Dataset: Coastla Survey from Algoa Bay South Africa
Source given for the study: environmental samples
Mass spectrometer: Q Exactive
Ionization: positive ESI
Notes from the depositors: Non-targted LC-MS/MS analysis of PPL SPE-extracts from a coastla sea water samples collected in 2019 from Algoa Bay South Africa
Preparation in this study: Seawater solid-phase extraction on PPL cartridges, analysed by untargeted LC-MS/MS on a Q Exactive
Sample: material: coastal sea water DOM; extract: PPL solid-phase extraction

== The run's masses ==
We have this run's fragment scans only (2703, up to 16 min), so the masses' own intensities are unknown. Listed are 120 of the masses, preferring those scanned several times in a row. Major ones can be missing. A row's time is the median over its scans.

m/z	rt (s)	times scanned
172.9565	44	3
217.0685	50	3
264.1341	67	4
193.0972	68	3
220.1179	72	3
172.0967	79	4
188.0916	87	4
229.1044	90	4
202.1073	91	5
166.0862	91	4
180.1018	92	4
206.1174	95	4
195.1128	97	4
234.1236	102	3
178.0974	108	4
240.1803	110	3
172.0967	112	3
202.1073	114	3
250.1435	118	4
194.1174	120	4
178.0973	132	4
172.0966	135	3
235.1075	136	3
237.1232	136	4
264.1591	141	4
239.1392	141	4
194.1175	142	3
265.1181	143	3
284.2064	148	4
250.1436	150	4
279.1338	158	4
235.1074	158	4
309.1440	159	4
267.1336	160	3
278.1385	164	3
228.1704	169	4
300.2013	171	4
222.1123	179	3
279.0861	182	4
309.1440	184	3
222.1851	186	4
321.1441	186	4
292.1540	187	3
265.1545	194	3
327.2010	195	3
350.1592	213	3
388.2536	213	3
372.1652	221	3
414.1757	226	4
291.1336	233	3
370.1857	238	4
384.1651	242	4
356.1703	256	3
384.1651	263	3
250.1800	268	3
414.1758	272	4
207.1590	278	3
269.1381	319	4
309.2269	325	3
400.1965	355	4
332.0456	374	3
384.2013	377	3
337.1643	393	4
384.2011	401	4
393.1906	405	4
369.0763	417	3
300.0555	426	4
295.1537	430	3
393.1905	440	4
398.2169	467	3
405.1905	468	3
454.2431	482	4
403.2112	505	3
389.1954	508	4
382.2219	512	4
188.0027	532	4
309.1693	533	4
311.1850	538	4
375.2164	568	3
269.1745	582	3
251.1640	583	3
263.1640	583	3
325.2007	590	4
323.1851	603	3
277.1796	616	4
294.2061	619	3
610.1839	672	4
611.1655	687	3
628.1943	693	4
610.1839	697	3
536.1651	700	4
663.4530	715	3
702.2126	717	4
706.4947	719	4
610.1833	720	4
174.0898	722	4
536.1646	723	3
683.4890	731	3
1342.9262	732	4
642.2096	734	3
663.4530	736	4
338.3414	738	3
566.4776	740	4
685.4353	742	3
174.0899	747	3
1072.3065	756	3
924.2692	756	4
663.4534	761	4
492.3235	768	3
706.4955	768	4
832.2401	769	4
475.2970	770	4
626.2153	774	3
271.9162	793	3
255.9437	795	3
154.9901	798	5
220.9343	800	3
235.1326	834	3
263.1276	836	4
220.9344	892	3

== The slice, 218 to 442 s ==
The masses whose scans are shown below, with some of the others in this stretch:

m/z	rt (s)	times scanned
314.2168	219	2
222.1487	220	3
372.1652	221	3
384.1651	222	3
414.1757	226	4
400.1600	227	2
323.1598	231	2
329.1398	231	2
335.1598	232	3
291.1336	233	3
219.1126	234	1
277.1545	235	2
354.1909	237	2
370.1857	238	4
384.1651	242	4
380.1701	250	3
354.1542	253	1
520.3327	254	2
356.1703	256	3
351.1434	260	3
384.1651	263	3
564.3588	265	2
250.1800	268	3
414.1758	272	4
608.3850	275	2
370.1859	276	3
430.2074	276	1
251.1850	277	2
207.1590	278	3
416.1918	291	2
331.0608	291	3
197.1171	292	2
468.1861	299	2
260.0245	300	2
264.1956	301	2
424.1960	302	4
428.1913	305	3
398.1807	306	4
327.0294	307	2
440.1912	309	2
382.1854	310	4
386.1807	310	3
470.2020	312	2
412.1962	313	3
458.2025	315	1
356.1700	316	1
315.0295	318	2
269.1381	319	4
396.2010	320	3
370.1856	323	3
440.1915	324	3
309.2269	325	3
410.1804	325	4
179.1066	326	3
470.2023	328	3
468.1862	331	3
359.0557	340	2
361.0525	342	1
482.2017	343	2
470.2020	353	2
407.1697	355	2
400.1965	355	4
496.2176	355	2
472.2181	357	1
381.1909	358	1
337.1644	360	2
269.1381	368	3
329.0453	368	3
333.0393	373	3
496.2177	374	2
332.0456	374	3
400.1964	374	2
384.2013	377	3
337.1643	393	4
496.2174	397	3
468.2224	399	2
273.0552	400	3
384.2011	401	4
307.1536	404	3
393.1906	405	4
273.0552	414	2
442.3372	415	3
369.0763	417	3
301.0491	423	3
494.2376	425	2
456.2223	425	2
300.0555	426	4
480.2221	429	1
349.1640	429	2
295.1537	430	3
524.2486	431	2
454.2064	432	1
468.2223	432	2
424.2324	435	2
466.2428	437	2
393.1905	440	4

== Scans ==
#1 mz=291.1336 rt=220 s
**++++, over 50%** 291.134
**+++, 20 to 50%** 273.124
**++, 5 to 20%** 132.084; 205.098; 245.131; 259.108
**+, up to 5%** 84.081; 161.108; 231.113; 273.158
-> The ion is C15H19N2O4+.
Peak formulas, by exact mass:
- 291.134 precursor
- 273.124 C15H17N2O3+ (H2O lost)
- 259.108 C14H15N2O3+ (CH4O lost)
- 231.113 C13H15N2O2+ (C2H4O2 lost)
- 205.098 C11H13N2O2+ (C4H6O2 lost)
- 84.081 C5H10N+

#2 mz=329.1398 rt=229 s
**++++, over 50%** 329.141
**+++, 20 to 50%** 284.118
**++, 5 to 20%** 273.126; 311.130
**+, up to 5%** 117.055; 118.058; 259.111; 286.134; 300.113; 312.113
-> Best ion formula, uncertain: C20H17N4O+.
Peak formulas, by exact mass:
- 329.141 precursor
- 312.113 C20H14N3O+ (NH3 lost)
- 311.130 C20H15N4+ (H2O lost)
- 300.113 C19H14N3O+ (CH3N lost)
- 286.134 C19H16N3+ (HNCO lost)
- 284.118 C19H14N3+ (CH3NO lost)
- 273.126 C18H15N3+•
- 259.111 C17H13N3+•

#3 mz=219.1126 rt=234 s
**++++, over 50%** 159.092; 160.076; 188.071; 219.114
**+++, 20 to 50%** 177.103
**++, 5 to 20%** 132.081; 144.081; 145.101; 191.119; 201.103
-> C12H15N2O2+; most likely C12H14N2O2 as [M+H]+. No structure assigned.
Possible structures for C12H14N2O2 [M+H]+ (probability):
- N-Acetylserotonin, CC(=O)NCCc1c[nH]c2ccc(O)cc12: 0.11
- 3a-acetoxyl-1,2,3,3a,8,8a-hexahydropyrrolo-[2,3-b]indol, CC(=O)OC12CCNC1Nc1ccccc12: 0.03
- not listed: 0.86
Peak formulas, by exact mass:
- 219.114 precursor
- 188.071 C11H10NO2+ (CH5N lost)
- 177.103 C10H13N2O+ (C2H2O lost)
- 160.076 C10H10NO+ (C2H5NO lost)
- 159.092 C10H11N2+ (C2H4O2 lost)
- 144.081 C10H10N+ (C2H5NO2 lost)
- 132.081 C9H10N+ (C3H5NO2 lost)

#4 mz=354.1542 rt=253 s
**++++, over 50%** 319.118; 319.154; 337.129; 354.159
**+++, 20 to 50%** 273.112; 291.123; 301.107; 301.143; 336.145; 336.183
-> The ion is C17H24NO7+.
Peak formulas, by exact mass:
- 354.159 precursor
- 337.129 C17H21O7+ (NH3 lost)
- 336.145 C17H22NO6+ (H2O lost)
- 319.118 C17H19O6+ (H2O + NH3 lost)
- 301.107 C17H17O5+ (2 H2O + NH3 lost)
- 291.123 C16H19O5+ (CH5NO2 lost)
- 273.112 C16H17O4+

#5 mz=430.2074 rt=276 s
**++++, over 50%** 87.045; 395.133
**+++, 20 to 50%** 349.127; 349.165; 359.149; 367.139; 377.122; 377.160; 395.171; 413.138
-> C20H32NO9+; most likely C20H28O9 as [M+NH4]+. No structure assigned.
Possible structures for C20H28O9 [M+NH4]+ (probability):
- COC1C2OC(=O)C(C2(O)C(C)C)C2(O)C3OC3C3(CC(C(C)O)C(=O)O3)C12C (in silico): 0.06
- COC1C(O)C2C(=C3C(O)C(O)C4(CC(C(C)O)C(=O)O4)C31C)C(=O)OC2(C)C: 0.04
- not listed: 0.90
Peak formulas, by exact mass:
- 395.171 C20H27O8+ (H2O + NH3 lost)
- 377.160 C20H25O7+ (2 H2O + NH3 lost)
- 367.139 C18H23O8+
- 359.149 C20H23O6+
- 349.165 C19H25O6+
- 349.127 C18H21O7+
- 87.045 C4H7O2+

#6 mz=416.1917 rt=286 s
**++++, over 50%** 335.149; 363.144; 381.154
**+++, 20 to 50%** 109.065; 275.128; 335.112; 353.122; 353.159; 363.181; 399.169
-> The ion is C19H30NO9+.
Peak formulas, by exact mass:
- 381.154 C19H25O8+ (H2O + NH3 lost)
- 363.144 C19H23O7+ (2 H2O + NH3 lost)
- 353.159 C18H25O7+ (CH5NO2 lost)
- 353.122 C17H21O8+
- 335.149 C18H23O6+
- 335.112 C17H19O7+
- 275.128 C16H19O4+
- 109.065 C7H9O+

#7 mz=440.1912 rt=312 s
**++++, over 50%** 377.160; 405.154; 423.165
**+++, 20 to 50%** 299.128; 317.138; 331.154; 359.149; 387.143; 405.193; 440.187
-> The ion is C21H30NO9+.
Peak formulas, by exact mass:
- 423.165 C21H27O9+ (NH3 lost)
- 405.154 C21H25O8+ (H2O + NH3 lost)
- 387.143 C21H23O7+ (2 H2O + NH3 lost)
- 377.160 C20H25O7+ (CH5NO2 lost)
- 359.149 C20H23O6+
- 331.154 C19H23O5+
- 317.138 C18H21O5+
- 299.128 C18H19O4+

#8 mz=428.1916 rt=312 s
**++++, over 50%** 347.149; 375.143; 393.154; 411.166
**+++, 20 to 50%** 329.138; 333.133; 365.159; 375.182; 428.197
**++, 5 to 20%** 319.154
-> C20H30NO9+; most likely C20H26O9 as [M+NH4]+. No structure assigned.
Peak formulas, by exact mass:
- 428.197 precursor
- 411.166 C20H27O9+ (NH3 lost)
- 393.154 C20H25O8+ (H2O + NH3 lost)
- 375.143 C20H23O7+ (2 H2O + NH3 lost)
- 365.159 C19H25O7+ (CH5NO2 lost)
- 347.149 C19H23O6+
- 333.133 C18H21O6+
- 329.138 C19H21O5+
- 319.154 C18H23O5+

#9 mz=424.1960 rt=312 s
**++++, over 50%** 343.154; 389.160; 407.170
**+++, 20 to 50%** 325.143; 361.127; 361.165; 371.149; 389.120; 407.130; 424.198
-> C21H30NO8+; most likely C21H26O8 as [M+NH4]+. No structure assigned.
Peak formulas, by exact mass:
- 424.198 precursor
- 407.170 C21H27O8+ (NH3 lost)
- 389.160 C21H25O7+ (H2O + NH3 lost)
- 371.149 C21H23O6+ (2 H2O + NH3 lost)
- 361.165 C20H25O6+ (CH5NO2 lost)
- 343.154 C20H23O5+
- 325.143 C20H21O4+

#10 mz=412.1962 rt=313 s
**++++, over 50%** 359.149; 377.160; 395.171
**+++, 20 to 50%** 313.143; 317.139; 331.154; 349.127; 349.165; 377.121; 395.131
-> C20H30NO8+; most likely C20H26O8 as [M+NH4]+. No structure assigned.
Peak formulas, by exact mass:
- 395.171 C20H27O8+ (NH3 lost)
- 377.160 C20H25O7+ (H2O + NH3 lost)
- 359.149 C20H23O6+ (2 H2O + NH3 lost)
- 349.165 C19H25O6+ (CH5NO2 lost)
- 349.127 C18H21O7+
- 331.154 C19H23O5+
- 317.139 C18H21O5+
- 313.143 C19H21O4+

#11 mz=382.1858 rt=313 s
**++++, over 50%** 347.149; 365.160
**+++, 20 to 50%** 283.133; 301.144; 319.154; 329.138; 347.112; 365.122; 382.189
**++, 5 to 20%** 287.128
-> C19H28NO7+; most likely C19H24O7 as [M+NH4]+. No structure assigned.
Peak formulas, by exact mass:
- 382.189 precursor
- 365.160 C19H25O7+ (NH3 lost)
- 347.149 C19H23O6+ (H2O + NH3 lost)
- 329.138 C19H21O5+ (2 H2O + NH3 lost)
- 319.154 C18H23O5+ (CH5NO2 lost)
- 301.144 C18H21O4+
- 287.128 C17H19O4+
- 283.133 C18H19O3+

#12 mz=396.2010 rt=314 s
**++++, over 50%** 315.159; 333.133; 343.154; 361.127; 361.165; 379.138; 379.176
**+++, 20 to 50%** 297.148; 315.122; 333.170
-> C20H30NO7+; most likely C20H26O7 as [M+NH4]+. No structure assigned.
Peak formulas, by exact mass:
- 379.176 C20H27O7+ (NH3 lost)
- 361.165 C20H25O6+ (H2O + NH3 lost)
- 343.154 C20H23O5+ (2 H2O + NH3 lost)
- 333.170 C19H25O5+ (CH5NO2 lost)
- 333.133 C18H21O6+
- 315.159 C19H23O4+
- 315.122 C18H19O5+
- 297.148 C19H21O3+

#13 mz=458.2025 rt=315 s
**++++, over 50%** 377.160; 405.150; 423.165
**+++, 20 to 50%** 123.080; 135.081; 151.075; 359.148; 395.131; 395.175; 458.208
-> C21H32NO10+; most likely C21H28O10 as [M+NH4]+. No structure assigned.
Peak formulas, by exact mass:
- 423.165 C21H27O9+ (H2O + NH3 lost)
- 377.160 C20H25O7+
- 359.148 C20H23O6+
- 151.075 C9H11O2+

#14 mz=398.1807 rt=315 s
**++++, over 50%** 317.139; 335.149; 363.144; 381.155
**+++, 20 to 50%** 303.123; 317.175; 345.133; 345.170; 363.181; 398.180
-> C19H28NO8+; most likely C19H24O8 as [M+NH4]+. No structure assigned.
Peak formulas, by exact mass:
- 398.180 precursor
- 381.155 C19H25O8+ (NH3 lost)
- 363.144 C19H23O7+ (H2O + NH3 lost)
- 345.133 C19H21O6+ (2 H2O + NH3 lost)
- 335.149 C18H23O6+ (CH5NO2 lost)
- 317.139 C18H21O5+
- 303.123 C17H19O5+

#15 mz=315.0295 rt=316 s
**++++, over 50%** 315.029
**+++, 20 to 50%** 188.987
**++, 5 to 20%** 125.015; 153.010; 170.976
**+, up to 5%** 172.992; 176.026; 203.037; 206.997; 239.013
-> C13H13Cl2N2O3+; most likely C13H12Cl2N2O3 as [M+H]+. No structure assigned. Likely class: Benzene and substituted derivatives.
Possible structures for C13H12Cl2N2O3 [M+H]+ (probability):
- O=C(CO)OC(Cn1ccnc1)c1ccc(Cl)cc1Cl (in silico): 0.17
- 2-[1-(2,4-dichlorophenyl)-2-imidazol-1-ylethoxy]acetic acid, O=C(O)COC(Cn1ccnc1)c1ccc(Cl)cc1Cl: 0.08
- not listed: 0.75
Peak formulas, by exact mass:
- 315.029 precursor
- 239.013 C11H9Cl2N2+ (C2H4O3 lost)
- 203.037 C11H8ClN2+
- 188.987 C8H7Cl2O+
- 172.992 C8H7Cl2+
- 170.976 C8H5Cl2+
- 153.010 C8H6ClO+
- 125.015 C7H6Cl+

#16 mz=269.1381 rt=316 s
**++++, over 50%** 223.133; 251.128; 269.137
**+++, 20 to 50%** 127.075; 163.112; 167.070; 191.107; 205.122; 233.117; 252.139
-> C14H21O5+; most likely C14H20O5 as [M+H]+. No structure assigned.
Peak formulas, by exact mass:
- 269.137 precursor
- 251.128 C14H19O4+ (H2O lost)
- 233.117 C14H17O3+ (2 H2O lost)
- 223.133 C13H19O3+ (CH2O2 lost)
- 205.122 C13H17O2+ (CH2O2 + H2O lost)
- 191.107 C12H15O2+ (C2H6O3 lost)
- 167.070 C9H11O3+
- 163.112 C11H15O+
- 127.075 C7H11O2+

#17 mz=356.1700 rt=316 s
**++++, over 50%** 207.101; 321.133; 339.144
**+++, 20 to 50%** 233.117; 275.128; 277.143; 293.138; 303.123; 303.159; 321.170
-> C17H26NO7+; most likely C17H22O7 as [M+NH4]+. No structure assigned.
Peak formulas, by exact mass:
- 339.144 C17H23O7+ (NH3 lost)
- 321.133 C17H21O6+ (H2O + NH3 lost)
- 303.123 C17H19O5+ (2 H2O + NH3 lost)
- 293.138 C16H21O5+ (CH5NO2 lost)
- 277.143 C16H21O4+ (CH5NO3 lost)
- 275.128 C16H19O4+
- 233.117 C14H17O3+
- 207.101 C12H15O3+

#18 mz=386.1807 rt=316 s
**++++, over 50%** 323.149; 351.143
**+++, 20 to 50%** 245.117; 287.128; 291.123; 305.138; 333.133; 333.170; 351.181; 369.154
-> C18H28NO8+; most likely C18H24O8 as [M+NH4]+. No structure assigned.
Peak formulas, by exact mass:
- 369.154 C18H25O8+ (NH3 lost)
- 351.143 C18H23O7+ (H2O + NH3 lost)
- 333.133 C18H21O6+ (2 H2O + NH3 lost)
- 323.149 C17H23O6+ (CH5NO2 lost)
- 305.138 C17H21O5+
- 291.123 C16H19O5+
- 287.128 C17H19O4+
- 245.117 C15H17O3+

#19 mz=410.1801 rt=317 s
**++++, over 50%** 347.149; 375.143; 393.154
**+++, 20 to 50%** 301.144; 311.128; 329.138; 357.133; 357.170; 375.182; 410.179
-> The ion is C20H28NO8+.
Peak formulas, by exact mass:
- 410.179 precursor
- 393.154 C20H25O8+ (NH3 lost)
- 375.143 C20H23O7+ (H2O + NH3 lost)
- 357.133 C20H21O6+ (2 H2O + NH3 lost)
- 347.149 C19H23O6+ (CH5NO2 lost)
- 329.138 C19H21O5+
- 311.128 C19H19O4+
- 301.144 C18H21O4+

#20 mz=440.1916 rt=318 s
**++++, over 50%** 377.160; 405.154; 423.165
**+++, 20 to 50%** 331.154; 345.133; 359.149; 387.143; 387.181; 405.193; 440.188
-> C21H30NO9+; most likely C21H26O9 as [M+NH4]+. No structure assigned.
Peak formulas, by exact mass:
- 440.188 precursor
- 423.165 C21H27O9+ (NH3 lost)
- 405.154 C21H25O8+ (H2O + NH3 lost)
- 387.143 C21H23O7+ (2 H2O + NH3 lost)
- 377.160 C20H25O7+ (CH5NO2 lost)
- 359.149 C20H23O6+
- 345.133 C19H21O6+
- 331.154 C19H23O5+

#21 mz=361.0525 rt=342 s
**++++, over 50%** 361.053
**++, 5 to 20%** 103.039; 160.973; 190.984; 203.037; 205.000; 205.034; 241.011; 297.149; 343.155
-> Best ion formula, uncertain: C15H17Cl2N2O4+. What was isolated is the M+2 isotope of that ion.

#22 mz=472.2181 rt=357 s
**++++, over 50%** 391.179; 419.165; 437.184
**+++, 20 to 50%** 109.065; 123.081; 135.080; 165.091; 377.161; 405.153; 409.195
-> Best ion formula, uncertain: C22H34NO10+. This ion alone may not settle the call.
Peak formulas, by exact mass:
- 405.153 C21H25O8+
- 377.161 C20H25O7+
- 165.091 C10H13O2+
- 109.065 C7H9O+

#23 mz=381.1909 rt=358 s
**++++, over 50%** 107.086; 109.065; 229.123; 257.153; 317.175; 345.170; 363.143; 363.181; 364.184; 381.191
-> C20H29O7+; most likely C20H28O7 as [M+H]+. No structure assigned.
Peak formulas, by exact mass:
- 381.191 precursor
- 363.181 C20H27O6+ (H2O lost)
- 345.170 C20H25O5+ (2 H2O lost)
- 317.175 C19H25O4+ (CH2O2 + H2O lost)
- 257.153 C17H21O2+
- 229.123 C15H17O2+
- 109.065 C7H9O+
- 107.086 C8H11+

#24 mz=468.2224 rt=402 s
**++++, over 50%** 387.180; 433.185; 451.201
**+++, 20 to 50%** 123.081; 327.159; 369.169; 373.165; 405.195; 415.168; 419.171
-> C23H34NO9+; most likely C23H30O9 as [M+NH4]+. No structure assigned.
Peak formulas, by exact mass:
- 433.185 C23H29O8+ (H2O + NH3 lost)
- 419.171 C22H27O8+
- 387.180 C22H27O6+
- 373.165 C21H25O6+
- 369.169 C22H25O5+
- 327.159 C20H23O4+

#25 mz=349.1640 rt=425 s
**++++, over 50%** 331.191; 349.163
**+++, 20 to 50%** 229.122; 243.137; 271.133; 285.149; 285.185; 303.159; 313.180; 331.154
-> The ion is C19H25O6+.
Peak formulas, by exact mass:
- 349.163 precursor
- 331.154 C19H23O5+ (H2O lost)
- 303.159 C18H23O4+ (CH2O2 lost)
- 285.149 C18H21O3+ (CH2O2 + H2O lost)
- 271.133 C17H19O3+ (C2H6O3 lost)
- 243.137 C16H19O2+
- 229.122 C15H17O2+

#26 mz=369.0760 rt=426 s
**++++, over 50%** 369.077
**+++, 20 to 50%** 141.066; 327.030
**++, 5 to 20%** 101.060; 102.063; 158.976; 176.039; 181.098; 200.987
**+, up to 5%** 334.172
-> C17H19Cl2N2O3+; most likely C17H18Cl2N2O3 as [M+H]+. No structure assigned.
Peak formulas, by exact mass:
- 369.077 precursor
- 327.030 C14H13Cl2N2O3+ (C3H6 lost)
- 200.987 C9H7Cl2O+
- 181.098 C9H13N2O2+
- 176.039 C11H9Cl+•
- 158.976 C7H5Cl2+
- 141.066 C6H9N2O2+
- 101.060 C5H9O2+

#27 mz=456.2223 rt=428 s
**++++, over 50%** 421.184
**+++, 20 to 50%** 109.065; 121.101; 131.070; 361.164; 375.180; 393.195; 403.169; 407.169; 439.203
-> The ion is C22H34NO9+.
Peak formulas, by exact mass:
- 375.180 C21H27O6+
- 361.164 C20H25O6+
- 131.070 C6H11O3+
- 109.065 C7H9O+

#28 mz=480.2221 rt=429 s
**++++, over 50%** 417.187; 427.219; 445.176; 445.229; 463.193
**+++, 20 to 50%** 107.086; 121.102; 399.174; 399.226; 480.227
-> The ion is C24H34NO9+.
Peak formulas, by exact mass:
- 480.227 precursor
- 427.219 C21H33NO8+•
- 107.086 C8H11+

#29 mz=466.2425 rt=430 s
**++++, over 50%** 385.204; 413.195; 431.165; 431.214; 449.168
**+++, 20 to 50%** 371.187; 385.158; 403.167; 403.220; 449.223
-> The ion is C24H36NO8+.
Peak formulas, by exact mass:
- 413.195 C24H29O6+ (2 H2O + NH3 lost)
- 403.220 C19H33NO8+•

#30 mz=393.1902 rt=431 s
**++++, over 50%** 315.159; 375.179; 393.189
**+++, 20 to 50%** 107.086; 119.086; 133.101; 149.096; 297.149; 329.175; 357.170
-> C21H29O7+; most likely C21H28O7 as [M+H]+. No structure assigned.
Peak formulas, by exact mass:
- 393.189 precursor
- 357.170 C21H25O5+ (2 H2O lost)
- 329.175 C20H25O4+ (CH2O2 + H2O lost)
- 315.159 C19H23O4+ (C2H6O3 lost)
- 297.149 C19H21O3+
- 119.086 C9H11+
- 107.086 C8H11+

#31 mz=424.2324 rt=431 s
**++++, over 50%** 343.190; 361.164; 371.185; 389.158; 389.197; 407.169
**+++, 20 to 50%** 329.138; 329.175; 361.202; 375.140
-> C22H34NO7+; most likely C22H30O7 as [M+NH4]+. No structure assigned.
Peak formulas, by exact mass:
- 389.197 C22H29O6+ (H2O + NH3 lost)
- 371.185 C22H27O5+ (2 H2O + NH3 lost)
- 361.202 C21H29O5+ (CH5NO2 lost)
- 361.164 C20H25O6+
- 343.190 C21H27O4+
- 329.175 C20H25O4+
- 329.138 C19H21O5+

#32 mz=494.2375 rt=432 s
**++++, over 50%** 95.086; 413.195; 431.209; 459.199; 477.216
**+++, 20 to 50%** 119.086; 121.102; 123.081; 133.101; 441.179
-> C25H36NO9+; most likely C25H32O9 as [M+NH4]+. No structure assigned.
Peak formulas, by exact mass:
- 119.086 C9H11+
- 95.086 C7H11+

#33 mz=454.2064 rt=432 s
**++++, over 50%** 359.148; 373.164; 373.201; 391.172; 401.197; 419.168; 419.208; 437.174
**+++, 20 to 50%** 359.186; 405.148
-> C22H32NO9+; most likely C22H28O9 as [M+NH4]+. No structure assigned.
Peak formulas, by exact mass:
- 373.164 C21H25O6+
- 359.186 C21H27O5+ (CH5NO4 lost)

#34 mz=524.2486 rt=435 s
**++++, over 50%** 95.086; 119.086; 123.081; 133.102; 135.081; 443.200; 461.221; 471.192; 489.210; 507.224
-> C26H38NO10+; most likely C26H34O10 as [M+NH4]+. No structure assigned.
Peak formulas, by exact mass:
- 507.224 C26H35O10+ (NH3 lost)
- 119.086 C9H11+
- 95.086 C7H11+

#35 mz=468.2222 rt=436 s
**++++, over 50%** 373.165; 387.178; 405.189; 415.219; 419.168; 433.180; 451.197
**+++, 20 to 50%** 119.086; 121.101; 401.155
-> C23H34NO9+; most likely C23H30O9 as [M+NH4]+. No structure assigned.
Peak formulas, by exact mass:
- 451.197 C23H31O9+ (NH3 lost)
- 373.165 C21H25O6+
- 119.086 C9H11+

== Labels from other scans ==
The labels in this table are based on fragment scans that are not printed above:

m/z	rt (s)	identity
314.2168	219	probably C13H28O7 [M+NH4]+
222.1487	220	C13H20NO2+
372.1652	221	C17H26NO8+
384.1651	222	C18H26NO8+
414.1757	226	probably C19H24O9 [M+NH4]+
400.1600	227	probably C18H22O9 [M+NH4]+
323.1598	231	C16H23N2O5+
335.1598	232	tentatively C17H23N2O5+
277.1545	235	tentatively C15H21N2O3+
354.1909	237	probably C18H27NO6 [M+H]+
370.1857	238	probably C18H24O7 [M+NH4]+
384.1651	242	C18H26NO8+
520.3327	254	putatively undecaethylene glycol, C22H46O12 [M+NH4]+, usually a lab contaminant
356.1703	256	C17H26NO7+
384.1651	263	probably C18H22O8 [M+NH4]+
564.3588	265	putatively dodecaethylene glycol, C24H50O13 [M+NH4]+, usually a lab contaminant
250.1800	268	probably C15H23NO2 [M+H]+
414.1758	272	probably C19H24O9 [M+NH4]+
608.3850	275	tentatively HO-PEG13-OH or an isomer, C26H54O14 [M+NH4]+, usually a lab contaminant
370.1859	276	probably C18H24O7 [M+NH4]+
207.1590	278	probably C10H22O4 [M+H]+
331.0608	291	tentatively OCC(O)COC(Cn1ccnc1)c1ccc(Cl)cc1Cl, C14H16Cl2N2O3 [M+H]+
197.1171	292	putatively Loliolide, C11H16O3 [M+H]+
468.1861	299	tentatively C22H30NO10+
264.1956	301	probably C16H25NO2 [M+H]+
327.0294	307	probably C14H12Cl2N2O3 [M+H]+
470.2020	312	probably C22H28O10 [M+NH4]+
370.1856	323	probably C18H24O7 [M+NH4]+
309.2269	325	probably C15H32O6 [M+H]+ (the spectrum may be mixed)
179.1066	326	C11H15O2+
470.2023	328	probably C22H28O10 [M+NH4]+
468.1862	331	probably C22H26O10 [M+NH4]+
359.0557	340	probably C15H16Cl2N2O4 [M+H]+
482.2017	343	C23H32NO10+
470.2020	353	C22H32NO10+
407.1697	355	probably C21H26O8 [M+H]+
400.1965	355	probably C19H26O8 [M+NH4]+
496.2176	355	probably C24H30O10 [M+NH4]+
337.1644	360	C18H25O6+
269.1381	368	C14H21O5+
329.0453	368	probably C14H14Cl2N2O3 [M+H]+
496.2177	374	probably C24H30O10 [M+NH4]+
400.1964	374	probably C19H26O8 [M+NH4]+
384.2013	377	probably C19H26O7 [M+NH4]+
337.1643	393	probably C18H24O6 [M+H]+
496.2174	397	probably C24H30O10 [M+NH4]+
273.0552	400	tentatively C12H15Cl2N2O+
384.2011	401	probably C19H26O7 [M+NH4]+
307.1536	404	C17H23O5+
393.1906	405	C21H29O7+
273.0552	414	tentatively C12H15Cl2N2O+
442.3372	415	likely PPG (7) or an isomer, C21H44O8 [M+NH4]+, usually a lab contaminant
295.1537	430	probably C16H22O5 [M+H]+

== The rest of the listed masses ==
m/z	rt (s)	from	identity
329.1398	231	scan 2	tentatively C20H17N4O+
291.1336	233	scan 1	C15H19N2O4+
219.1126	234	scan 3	probably C12H14N2O2 [M+H]+
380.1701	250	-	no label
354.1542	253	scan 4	C17H24NO7+
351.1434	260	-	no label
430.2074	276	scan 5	probably C20H28O9 [M+NH4]+
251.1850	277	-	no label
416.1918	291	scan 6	C19H30NO9+
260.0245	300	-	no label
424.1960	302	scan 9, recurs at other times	probably C21H26O8 [M+NH4]+ (perhaps background, or a peak's tail)
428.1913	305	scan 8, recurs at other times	probably C20H26O9 [M+NH4]+ (perhaps background, or a peak's tail)
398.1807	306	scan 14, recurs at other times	probably C19H24O8 [M+NH4]+ (perhaps background, or a peak's tail)
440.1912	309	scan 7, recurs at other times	C21H30NO9+ (perhaps background, or a peak's tail)
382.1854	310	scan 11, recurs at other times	probably C19H24O7 [M+NH4]+ (perhaps background, or a peak's tail)
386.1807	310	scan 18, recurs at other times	probably C18H24O8 [M+NH4]+ (perhaps background, or a peak's tail)
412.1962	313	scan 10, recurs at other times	probably C20H26O8 [M+NH4]+ (perhaps background, or a peak's tail)
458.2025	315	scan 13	probably C21H28O10 [M+NH4]+
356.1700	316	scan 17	probably C17H22O7 [M+NH4]+
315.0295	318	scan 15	probably C13H12Cl2N2O3 [M+H]+
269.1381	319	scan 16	probably C14H20O5 [M+H]+
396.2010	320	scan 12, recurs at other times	probably C20H26O7 [M+NH4]+ (perhaps background, or a peak's tail)
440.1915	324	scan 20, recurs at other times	probably C21H26O9 [M+NH4]+ (perhaps background, or a peak's tail)
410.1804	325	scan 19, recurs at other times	C20H28NO8+ (perhaps background, or a peak's tail)
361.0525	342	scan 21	perhaps an isotope peak of C15H17Cl2N2O4+
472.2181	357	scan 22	tentatively C22H34NO10+
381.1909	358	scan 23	probably C20H28O7 [M+H]+
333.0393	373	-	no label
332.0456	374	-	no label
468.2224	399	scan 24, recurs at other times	probably C23H30O9 [M+NH4]+ (perhaps background, or a peak's tail)
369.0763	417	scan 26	probably C17H18Cl2N2O3 [M+H]+
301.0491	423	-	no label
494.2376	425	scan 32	probably C25H32O9 [M+NH4]+
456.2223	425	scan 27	C22H34NO9+
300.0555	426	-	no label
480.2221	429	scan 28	C24H34NO9+
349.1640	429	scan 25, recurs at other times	C19H25O6+ (perhaps background, or a peak's tail)
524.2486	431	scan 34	probably C26H34O10 [M+NH4]+
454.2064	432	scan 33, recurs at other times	probably C22H28O9 [M+NH4]+ (perhaps background, or a peak's tail)
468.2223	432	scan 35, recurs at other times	probably C23H30O9 [M+NH4]+ (perhaps background, or a peak's tail)
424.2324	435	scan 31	probably C22H30O7 [M+NH4]+
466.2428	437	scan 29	C24H36NO8+
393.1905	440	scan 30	probably C21H28O7 [M+H]+